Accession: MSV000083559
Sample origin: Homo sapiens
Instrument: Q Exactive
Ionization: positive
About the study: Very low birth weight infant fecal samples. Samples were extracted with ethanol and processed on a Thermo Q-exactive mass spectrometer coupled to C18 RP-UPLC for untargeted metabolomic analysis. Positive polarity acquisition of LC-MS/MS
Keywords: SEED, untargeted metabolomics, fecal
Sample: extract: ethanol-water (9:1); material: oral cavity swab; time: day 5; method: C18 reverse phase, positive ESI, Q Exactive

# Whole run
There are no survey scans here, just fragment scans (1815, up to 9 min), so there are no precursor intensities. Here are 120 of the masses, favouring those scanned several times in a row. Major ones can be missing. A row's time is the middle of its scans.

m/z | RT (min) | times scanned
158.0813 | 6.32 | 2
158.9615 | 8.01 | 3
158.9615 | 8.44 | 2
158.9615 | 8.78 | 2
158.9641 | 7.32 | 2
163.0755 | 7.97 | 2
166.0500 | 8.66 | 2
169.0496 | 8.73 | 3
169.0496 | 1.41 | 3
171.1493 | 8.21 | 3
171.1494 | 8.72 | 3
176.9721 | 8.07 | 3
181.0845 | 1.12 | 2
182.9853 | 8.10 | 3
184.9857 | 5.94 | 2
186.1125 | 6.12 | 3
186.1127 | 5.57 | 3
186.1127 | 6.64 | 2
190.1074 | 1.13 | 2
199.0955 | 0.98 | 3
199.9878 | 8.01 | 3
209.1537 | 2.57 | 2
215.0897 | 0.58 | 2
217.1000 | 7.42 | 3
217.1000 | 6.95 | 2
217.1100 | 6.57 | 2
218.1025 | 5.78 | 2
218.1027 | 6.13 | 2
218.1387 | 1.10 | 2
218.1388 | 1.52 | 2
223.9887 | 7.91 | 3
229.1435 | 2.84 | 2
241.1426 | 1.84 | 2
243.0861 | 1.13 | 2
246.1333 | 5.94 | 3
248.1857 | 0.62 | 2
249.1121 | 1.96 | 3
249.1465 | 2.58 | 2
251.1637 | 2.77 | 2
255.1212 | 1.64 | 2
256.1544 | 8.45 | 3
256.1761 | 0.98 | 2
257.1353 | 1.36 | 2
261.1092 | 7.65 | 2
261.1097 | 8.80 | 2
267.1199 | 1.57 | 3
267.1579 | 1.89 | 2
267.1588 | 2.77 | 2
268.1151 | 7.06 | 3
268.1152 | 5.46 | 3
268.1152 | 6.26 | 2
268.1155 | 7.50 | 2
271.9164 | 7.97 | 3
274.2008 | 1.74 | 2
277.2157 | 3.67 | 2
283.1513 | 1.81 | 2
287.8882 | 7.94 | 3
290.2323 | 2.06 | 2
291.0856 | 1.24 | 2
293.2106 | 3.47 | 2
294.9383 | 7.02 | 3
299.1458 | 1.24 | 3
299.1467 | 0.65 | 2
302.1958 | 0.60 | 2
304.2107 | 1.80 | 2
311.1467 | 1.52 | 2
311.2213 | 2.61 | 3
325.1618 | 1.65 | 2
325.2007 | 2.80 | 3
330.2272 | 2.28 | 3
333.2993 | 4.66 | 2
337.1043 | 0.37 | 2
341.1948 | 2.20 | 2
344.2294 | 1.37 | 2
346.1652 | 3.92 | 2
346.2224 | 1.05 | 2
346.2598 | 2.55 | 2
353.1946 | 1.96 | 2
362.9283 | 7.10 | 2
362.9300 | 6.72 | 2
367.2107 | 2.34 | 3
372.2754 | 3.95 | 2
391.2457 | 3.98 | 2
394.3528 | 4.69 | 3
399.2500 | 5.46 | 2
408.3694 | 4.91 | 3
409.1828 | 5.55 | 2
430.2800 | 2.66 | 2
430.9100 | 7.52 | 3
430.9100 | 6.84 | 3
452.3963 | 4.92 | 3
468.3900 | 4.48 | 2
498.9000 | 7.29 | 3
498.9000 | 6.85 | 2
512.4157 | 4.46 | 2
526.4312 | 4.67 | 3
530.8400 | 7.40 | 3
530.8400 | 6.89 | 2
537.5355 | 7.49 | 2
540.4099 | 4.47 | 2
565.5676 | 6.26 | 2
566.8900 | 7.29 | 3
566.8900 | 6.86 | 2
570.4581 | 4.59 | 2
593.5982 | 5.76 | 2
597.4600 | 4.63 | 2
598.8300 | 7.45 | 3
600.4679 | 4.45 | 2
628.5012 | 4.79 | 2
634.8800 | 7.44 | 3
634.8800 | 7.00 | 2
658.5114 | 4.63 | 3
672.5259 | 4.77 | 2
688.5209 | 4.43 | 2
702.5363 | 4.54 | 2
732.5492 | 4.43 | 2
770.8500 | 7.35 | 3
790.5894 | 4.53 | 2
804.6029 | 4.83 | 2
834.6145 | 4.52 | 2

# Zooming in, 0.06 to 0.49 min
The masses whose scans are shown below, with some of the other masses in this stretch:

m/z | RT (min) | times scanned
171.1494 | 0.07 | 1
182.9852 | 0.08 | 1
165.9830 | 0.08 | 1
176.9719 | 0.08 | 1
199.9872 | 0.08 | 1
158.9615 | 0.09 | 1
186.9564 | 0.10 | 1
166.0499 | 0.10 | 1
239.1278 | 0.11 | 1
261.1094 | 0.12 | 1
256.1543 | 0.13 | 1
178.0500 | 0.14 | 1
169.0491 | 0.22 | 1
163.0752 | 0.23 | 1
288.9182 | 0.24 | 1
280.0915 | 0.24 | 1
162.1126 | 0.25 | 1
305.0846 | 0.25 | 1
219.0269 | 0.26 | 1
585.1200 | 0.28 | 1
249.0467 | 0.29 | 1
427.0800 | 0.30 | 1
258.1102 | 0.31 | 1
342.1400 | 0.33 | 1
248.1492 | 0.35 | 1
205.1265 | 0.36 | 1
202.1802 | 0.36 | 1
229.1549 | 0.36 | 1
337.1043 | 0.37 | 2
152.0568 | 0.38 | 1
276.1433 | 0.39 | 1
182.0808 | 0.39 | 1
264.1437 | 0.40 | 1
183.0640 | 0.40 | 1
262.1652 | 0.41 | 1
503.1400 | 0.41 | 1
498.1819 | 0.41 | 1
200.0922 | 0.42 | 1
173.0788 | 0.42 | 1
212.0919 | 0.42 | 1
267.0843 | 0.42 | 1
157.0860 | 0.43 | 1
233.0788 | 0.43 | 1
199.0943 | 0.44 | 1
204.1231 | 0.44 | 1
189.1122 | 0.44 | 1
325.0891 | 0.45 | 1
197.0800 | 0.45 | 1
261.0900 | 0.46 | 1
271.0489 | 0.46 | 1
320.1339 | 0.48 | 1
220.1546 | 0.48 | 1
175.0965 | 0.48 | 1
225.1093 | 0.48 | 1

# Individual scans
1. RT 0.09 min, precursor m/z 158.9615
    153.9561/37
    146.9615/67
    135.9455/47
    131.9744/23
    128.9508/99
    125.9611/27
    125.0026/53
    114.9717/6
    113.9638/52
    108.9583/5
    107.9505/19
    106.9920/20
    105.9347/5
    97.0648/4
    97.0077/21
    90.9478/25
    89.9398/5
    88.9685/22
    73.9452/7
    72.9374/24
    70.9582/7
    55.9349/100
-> Reads as salt cluster ion.

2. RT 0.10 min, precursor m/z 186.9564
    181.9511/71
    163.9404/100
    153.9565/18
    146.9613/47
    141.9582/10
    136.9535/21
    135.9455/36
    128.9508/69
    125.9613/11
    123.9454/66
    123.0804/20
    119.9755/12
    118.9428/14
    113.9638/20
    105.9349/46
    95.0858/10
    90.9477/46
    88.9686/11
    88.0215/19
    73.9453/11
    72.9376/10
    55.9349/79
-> Reads as inorganic or metal-containing ion.

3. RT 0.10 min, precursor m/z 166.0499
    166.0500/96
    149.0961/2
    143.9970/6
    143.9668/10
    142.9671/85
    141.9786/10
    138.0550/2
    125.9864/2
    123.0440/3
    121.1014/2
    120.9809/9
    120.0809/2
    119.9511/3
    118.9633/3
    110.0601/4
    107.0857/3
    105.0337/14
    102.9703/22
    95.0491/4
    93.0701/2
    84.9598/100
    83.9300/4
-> Tentative composition C8H8NO3+. A better scan would help confirm this. Some main peaks are unassigned, so the spectrum may be mixed.

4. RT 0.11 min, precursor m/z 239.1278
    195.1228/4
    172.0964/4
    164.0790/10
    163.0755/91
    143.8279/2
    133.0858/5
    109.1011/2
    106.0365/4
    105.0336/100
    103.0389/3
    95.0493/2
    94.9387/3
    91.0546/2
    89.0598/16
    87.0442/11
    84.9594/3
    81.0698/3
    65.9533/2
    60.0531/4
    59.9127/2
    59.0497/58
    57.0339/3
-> Ion C13H19O4+, likely [M+H]+ of C13H18O4; structure open.
Peak formulas, by exact mass:
163.0755 C10H11O2+ (loss of C3H8O2)
133.0858 C6H13O3+
105.0336 C7H5O+
89.0598 C4H9O2+
87.0442 C4H7O2+
59.0497 C3H7O+
Ranked candidates for C13H18O4 [M+H]+:
2-[2-(2-methoxyethoxy)ethoxy]-1-phenylethanone, COCCOCCOCC(=O)c1ccccc1: 0.14
1-(2-hydroxypropoxy)propan-2-yl benzoate, CC(O)COCC(C)OC(=O)c1ccccc1: 0.09
other: 0.77

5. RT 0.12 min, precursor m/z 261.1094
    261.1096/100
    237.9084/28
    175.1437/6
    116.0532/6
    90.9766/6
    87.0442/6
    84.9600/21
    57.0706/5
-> Ion formula C13H18NaO4+; adduct and structure open. Another ion of the same compound would help confirm this.

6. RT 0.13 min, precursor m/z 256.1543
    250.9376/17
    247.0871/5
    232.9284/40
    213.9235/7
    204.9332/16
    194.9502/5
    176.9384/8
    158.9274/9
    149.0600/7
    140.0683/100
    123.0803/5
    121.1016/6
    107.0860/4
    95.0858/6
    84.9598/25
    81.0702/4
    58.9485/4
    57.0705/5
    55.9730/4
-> Tentative composition C13H22NO4+. Another ion of the same compound would help confirm this. Some main peaks are unassigned, so the spectrum may be mixed.

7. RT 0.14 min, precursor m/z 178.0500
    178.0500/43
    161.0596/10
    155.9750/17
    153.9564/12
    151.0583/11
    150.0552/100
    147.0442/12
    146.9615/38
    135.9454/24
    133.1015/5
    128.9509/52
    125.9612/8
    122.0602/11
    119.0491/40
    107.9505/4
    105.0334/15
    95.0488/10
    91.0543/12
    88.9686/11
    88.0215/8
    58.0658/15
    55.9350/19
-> Tentative composition C9H8NO3+.

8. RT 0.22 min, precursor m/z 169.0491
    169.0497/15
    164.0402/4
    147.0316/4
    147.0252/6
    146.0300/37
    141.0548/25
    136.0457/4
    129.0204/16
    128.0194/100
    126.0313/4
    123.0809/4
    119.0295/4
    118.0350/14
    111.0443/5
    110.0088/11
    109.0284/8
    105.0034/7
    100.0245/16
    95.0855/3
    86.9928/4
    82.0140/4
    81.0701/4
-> Ion formula C8H9O4+; adduct and structure open. A better scan would help confirm this. Some main peaks are unassigned, so the spectrum may be mixed.

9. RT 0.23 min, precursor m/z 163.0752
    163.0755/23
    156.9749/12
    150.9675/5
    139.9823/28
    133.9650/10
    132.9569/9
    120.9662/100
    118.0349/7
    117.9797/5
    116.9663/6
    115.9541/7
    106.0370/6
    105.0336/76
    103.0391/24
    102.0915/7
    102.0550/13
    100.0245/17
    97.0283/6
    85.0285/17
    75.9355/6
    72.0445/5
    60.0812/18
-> Tentative composition C10H11O2+. Some main peaks are unassigned, so the spectrum may be mixed.

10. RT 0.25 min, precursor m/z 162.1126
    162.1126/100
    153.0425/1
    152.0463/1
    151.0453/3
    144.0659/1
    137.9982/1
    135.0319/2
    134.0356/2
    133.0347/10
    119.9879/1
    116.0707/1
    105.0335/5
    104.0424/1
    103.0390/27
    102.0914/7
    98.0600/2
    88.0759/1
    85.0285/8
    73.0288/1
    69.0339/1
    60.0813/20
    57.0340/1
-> Ion formula C7H16NO3+; adduct and structure open.
Peak formulas, by exact mass:
162.1126 C7H16NO3+ (precursor)
116.0707 C5H10NO2+ (loss of C2H6O)
103.0390 C4H7O3+ (loss of C3H9N)
102.0914 C5H12NO+ (loss of C2H4O2)
98.0600 C5H8NO+
85.0285 C4H5O2+
69.0339 C4H5O+
60.0813 C3H10N+

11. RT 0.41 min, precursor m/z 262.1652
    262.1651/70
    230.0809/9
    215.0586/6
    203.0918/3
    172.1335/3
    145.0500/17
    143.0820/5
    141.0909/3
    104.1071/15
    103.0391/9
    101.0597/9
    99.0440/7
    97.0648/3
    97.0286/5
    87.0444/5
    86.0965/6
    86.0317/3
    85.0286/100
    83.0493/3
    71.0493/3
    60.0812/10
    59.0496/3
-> Fragments are those of a acylcarnitine. Mass fits CAR 5:0;O, C12H23NO5, as [M+H]+.
Peak formulas, by exact mass:
262.1651 C12H24NO5+ (precursor)
145.0500 C6H9O4+
104.1071 C5H14NO+
103.0391 C4H7O3+
101.0597 C5H9O2+
99.0440 C5H7O2+
97.0286 C5H5O2+
87.0444 C4H7O2+
86.0965 C5H12N+
85.0286 C4H5O2+
60.0812 C3H10N+

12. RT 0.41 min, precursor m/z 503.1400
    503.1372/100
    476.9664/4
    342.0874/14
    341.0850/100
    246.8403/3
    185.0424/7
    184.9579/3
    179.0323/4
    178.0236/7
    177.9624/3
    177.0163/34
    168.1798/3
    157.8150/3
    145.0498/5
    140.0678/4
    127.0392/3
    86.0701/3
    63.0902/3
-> Ion C19H28NaO14+, likely [M+Na]+ of C19H28O14; structure open. Class: Organooxygen compounds.
Peak formulas, by exact mass:
503.1372 C19H28NaO14+ (precursor)
341.0850 C13H18NaO9+
185.0424 C6H10NaO5+
179.0323 C7H8NaO4+
177.0163 C7H6NaO4+
145.0498 C6H9O4+
Ranked candidates for C19H28O14 [M+Na]+:
COc1cc(O)cc(OC2OC(CO)C(O)C(O)C2O)c1OC1OC(CO)C(O)C(O)C1O (in silico): 0.11
COc1c(OC2OC(CO)C(O)C(O)C2O)ccc(OC2OC(CO)C(O)C(O)C2O)c1O (in silico): 0.04
COc1cc(OC2OC(CO)C(O)C(O)C2O)cc(O)c1OC1OC(CO)C(O)C(O)C1O (in silico): 0.04
other: 0.81

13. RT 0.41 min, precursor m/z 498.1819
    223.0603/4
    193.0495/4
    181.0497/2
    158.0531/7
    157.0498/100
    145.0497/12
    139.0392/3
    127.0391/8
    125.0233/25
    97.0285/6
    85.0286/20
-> Elutes with scan 12, and together they fit one molecule, C19H28O14, as [M+Na]+ there and [M+NH4]+ here. That would make the ion C19H32NO14+.
Peak formulas, by exact mass:
223.0603 C11H11O5+
181.0497 C9H9O4+
157.0498 C7H9O4+
145.0497 C6H9O4+
139.0392 C7H7O3+
127.0391 C6H7O3+
97.0285 C5H5O2+
85.0286 C4H5O2+

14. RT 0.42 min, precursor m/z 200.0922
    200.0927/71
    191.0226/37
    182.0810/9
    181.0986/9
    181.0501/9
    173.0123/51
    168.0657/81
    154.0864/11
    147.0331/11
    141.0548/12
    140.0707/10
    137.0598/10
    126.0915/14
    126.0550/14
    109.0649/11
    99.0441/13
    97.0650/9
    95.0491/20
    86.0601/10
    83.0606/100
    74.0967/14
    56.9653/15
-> Ion formula C9H14NO4+; adduct and structure open.

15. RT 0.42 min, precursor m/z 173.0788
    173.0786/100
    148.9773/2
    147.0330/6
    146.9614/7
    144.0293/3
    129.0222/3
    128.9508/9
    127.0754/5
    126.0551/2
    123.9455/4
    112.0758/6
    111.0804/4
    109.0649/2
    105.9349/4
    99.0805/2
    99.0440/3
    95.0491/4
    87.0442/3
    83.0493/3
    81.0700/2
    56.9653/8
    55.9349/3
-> Tentative composition C6H14NaO4+. A better scan would help confirm this.

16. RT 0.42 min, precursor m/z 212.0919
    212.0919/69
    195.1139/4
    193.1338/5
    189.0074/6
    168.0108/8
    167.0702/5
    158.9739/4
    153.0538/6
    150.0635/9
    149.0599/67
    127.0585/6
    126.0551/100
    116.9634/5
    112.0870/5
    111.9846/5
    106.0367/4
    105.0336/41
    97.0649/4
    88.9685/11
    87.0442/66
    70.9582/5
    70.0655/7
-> Ion formula C10H14NO4+; adduct and structure open.
Peak formulas, by exact mass:
212.0919 C10H14NO4+ (precursor)
167.0702 C9H11O3+ (loss of CH3NO)
153.0538 C8H9O3+ (loss of C2H5NO)
149.0599 C9H9O2+ (loss of CH5NO2)
126.0551 C6H8NO2+ (loss of C4H6O2)
105.0336 C7H5O+
97.0649 C6H9O+
87.0442 C4H7O2+
70.0655 C4H8N+
Ranked candidates for C10H13NO4 [M+H]+:
4-(3-hydroxy-2-methyl-4-oxo-1-pyridinyl)butanoic acid, Cc1c(O)c(=O)ccn1CCCC(=O)O: 0.27
other: 0.73

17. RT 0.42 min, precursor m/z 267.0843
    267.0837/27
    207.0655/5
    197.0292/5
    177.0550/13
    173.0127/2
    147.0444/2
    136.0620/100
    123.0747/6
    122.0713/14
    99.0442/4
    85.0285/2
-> Tentative composition C11H16NaO6+. May be an in-source fragment. Some main peaks are unassigned, so the spectrum may be mixed.

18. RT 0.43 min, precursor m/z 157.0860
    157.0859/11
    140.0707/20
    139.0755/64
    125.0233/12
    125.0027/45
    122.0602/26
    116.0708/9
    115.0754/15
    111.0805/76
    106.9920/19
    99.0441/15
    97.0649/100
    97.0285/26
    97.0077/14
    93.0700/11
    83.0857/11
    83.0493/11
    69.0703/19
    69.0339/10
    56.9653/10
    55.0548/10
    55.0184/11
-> Ion formula C8H13O3+; adduct and structure open.
Peak formulas, by exact mass:
157.0859 C8H13O3+ (precursor)
139.0755 C8H11O2+ (loss of H2O)
115.0754 C6H11O2+ (loss of C2H2O)
111.0805 C7H11O+ (loss of CH2O2)
99.0441 C5H7O2+ (loss of C3H6O)
97.0649 C6H9O+ (loss of C2H4O2)
97.0285 C5H5O2+ (loss of C3H8O)
93.0700 C7H9+ (loss of CH2O2 + H2O)
83.0857 C6H11+ (loss of C2H2O3)
83.0493 C5H7O+ (loss of C3H6O2)
69.0703 C5H9+ (loss of C3H4O3)
69.0339 C4H5O+ (loss of C4H8O2)
55.0548 C4H7+
55.0184 C3H3O+

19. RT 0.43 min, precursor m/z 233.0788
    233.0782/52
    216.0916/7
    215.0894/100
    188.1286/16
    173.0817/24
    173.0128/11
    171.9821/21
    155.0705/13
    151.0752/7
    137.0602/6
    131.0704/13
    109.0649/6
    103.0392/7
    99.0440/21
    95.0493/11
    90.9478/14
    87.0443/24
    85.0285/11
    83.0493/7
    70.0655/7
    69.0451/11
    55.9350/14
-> Tentative composition C11H14NaO4+. Another ion of the same compound would help confirm this.

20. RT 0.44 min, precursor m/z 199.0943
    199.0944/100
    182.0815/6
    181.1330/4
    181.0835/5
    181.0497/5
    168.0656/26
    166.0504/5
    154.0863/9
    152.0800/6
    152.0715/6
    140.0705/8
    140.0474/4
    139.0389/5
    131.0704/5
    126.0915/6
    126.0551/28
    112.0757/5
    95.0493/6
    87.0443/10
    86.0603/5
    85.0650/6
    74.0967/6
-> Neutral losses: H2O to 181.0835. Fragments with one fitting formula: 152.0715 C8H10NO2+, 87.0443 C4H7O2+.

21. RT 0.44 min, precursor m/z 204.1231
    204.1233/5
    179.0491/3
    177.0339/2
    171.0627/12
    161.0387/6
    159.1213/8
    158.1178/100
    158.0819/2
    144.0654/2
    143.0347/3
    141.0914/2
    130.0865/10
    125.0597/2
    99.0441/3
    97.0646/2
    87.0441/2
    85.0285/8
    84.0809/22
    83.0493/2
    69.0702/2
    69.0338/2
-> Ion formula C9H18NO4+; adduct and structure open. Class: Carboxylic acids and derivatives.
Peak formulas, by exact mass:
204.1233 C9H18NO4+ (precursor)
158.1178 C8H16NO2+ (loss of CH2O2)
130.0865 C6H12NO2+ (loss of C3H6O2)
85.0285 C4H5O2+
84.0809 C5H10N+

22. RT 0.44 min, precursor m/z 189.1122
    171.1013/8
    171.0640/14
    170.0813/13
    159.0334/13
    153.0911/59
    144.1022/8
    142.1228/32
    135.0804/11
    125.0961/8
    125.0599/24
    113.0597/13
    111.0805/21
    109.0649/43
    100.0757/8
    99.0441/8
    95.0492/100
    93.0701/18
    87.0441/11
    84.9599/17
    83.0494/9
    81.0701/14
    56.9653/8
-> Ion C9H17O4+, likely [M+H]+ of C9H16O4; structure open.
Peak formulas, by exact mass:
171.1013 C9H15O3+ (loss of H2O)
153.0911 C9H13O2+ (loss of 2 H2O)
135.0804 C9H11O+ (loss of 3 H2O)
125.0961 C8H13O+ (loss of CH2O2 + H2O)
125.0599 C7H9O2+
113.0597 C6H9O2+ (loss of C3H8O2)
111.0805 C7H11O+ (loss of C2H6O3)
109.0649 C7H9O+
99.0441 C5H7O2+ (loss of C4H10O2)
95.0492 C6H7O+
93.0701 C7H9+
87.0441 C4H7O2+
83.0494 C5H7O+
81.0701 C6H9+

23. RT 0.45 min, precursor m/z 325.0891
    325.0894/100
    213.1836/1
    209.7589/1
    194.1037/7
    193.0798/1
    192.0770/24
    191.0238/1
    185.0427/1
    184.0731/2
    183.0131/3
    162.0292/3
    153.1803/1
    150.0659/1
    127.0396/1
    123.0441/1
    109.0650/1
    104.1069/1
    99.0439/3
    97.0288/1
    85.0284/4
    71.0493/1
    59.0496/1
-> Tentative composition C13H18NaO8+.
Peak formulas, by exact mass:
325.0894 C13H18NaO8+ (precursor)
185.0427 C6H10NaO5+
183.0131 C4H7O8+
162.0292 C7H7NaO3+•
123.0441 C7H7O2+
99.0439 C5H7O2+
85.0284 C4H5O2+

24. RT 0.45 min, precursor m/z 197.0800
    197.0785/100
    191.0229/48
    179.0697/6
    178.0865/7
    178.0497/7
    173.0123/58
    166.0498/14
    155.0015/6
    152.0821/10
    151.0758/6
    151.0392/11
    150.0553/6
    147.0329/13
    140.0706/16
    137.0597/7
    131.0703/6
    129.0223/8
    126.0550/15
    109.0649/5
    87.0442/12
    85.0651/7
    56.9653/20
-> Neutral losses: H2O to 179.0697, C2H6O to 151.0392, C2H4O2 to 137.0597. Fragments with one fitting formula: 87.0442 C4H7O2+.

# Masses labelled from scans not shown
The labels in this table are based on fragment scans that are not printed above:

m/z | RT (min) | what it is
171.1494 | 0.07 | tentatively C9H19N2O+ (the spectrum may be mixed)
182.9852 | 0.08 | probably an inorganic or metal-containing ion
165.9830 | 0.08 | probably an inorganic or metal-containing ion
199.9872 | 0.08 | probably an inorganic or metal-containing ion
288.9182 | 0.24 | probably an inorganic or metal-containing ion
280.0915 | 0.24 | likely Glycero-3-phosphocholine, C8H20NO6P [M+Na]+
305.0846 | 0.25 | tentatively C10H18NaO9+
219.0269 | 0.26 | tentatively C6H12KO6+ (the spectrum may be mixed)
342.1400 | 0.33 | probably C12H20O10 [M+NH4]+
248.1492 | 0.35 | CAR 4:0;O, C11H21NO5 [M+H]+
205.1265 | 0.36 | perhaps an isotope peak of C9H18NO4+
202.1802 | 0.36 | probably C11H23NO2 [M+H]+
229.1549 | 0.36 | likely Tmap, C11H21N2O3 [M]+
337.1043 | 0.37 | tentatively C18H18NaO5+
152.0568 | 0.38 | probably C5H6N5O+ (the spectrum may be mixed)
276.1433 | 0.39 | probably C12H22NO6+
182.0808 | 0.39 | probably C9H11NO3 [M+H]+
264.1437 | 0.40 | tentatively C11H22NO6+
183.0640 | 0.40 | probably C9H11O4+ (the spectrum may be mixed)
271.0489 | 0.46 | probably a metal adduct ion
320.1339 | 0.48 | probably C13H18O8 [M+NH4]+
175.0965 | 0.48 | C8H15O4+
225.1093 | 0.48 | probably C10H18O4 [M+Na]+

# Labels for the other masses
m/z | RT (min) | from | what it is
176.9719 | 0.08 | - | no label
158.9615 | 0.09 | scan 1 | probably a salt cluster ion
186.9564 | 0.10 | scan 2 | probably an inorganic or metal-containing ion
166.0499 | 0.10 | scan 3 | tentatively C8H8NO3+ (the spectrum may be mixed)
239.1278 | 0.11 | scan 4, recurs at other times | probably C13H18O4 [M+H]+ (perhaps background, or a peak's tail)
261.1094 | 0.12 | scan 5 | probably C13H18NaO4+
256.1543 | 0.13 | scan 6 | tentatively C13H22NO4+ (the spectrum may be mixed)
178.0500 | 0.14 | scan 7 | tentatively C9H8NO3+
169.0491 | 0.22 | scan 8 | probably C8H9O4+ (the spectrum may be mixed)
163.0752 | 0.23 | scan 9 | tentatively C10H11O2+ (the spectrum may be mixed)
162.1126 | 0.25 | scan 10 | C7H16NO3+
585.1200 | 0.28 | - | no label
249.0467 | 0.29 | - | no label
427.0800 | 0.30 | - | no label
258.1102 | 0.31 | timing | probably [M+H]+ of the molecule that gives 280.0915 (likely Glycero-3-phosphocholine)
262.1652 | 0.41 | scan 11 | CAR 5:0;O, C12H23NO5 [M+H]+
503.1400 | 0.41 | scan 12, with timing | probably [M+Na]+ of the molecule that gives 498.1819 (C19H28O14)
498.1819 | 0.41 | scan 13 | probably C19H28O14 [M+NH4]+
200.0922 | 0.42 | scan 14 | probably C9H14NO4+
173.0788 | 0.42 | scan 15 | tentatively C6H14NaO4+
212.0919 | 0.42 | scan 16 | C10H14NO4+
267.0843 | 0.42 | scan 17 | tentatively C11H16NaO6+ (the spectrum may be mixed)
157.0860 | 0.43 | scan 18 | C8H13O3+
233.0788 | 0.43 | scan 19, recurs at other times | tentatively C11H14NaO4+ (perhaps background, or a peak's tail)
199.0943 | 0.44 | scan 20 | no label
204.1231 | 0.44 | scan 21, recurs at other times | C9H18NO4+ (perhaps background, or a peak's tail)
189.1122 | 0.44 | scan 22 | probably C9H16O4 [M+H]+
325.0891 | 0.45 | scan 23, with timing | probably [M+Na]+ of the molecule that gives 320.1339 (C13H18O8)
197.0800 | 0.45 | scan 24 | no label
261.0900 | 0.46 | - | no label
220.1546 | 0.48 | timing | probably [M+NH4]+ of the molecule that gives 225.1093 (C10H18O4)

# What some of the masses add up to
- At 0.24 min, 2 masses probably come from one molecule, likely Glycero-3-phosphocholine (C8H20NO6P): 280.0915 [M+Na]+ and 258.1102 [M+H]+.
- At 0.41 min, 2 masses probably come from one molecule, C19H28O14: 498.1819 [M+NH4]+ and 503.1400 [M+Na]+.
- At 0.48 min, 2 masses probably come from one molecule, C13H18O8: 320.1339 [M+NH4]+ and 325.0891 [M+Na]+.
- At 0.48 min, 2 masses probably come from one molecule, C10H18O4: 225.1093 [M+Na]+ and 220.1546 [M+NH4]+.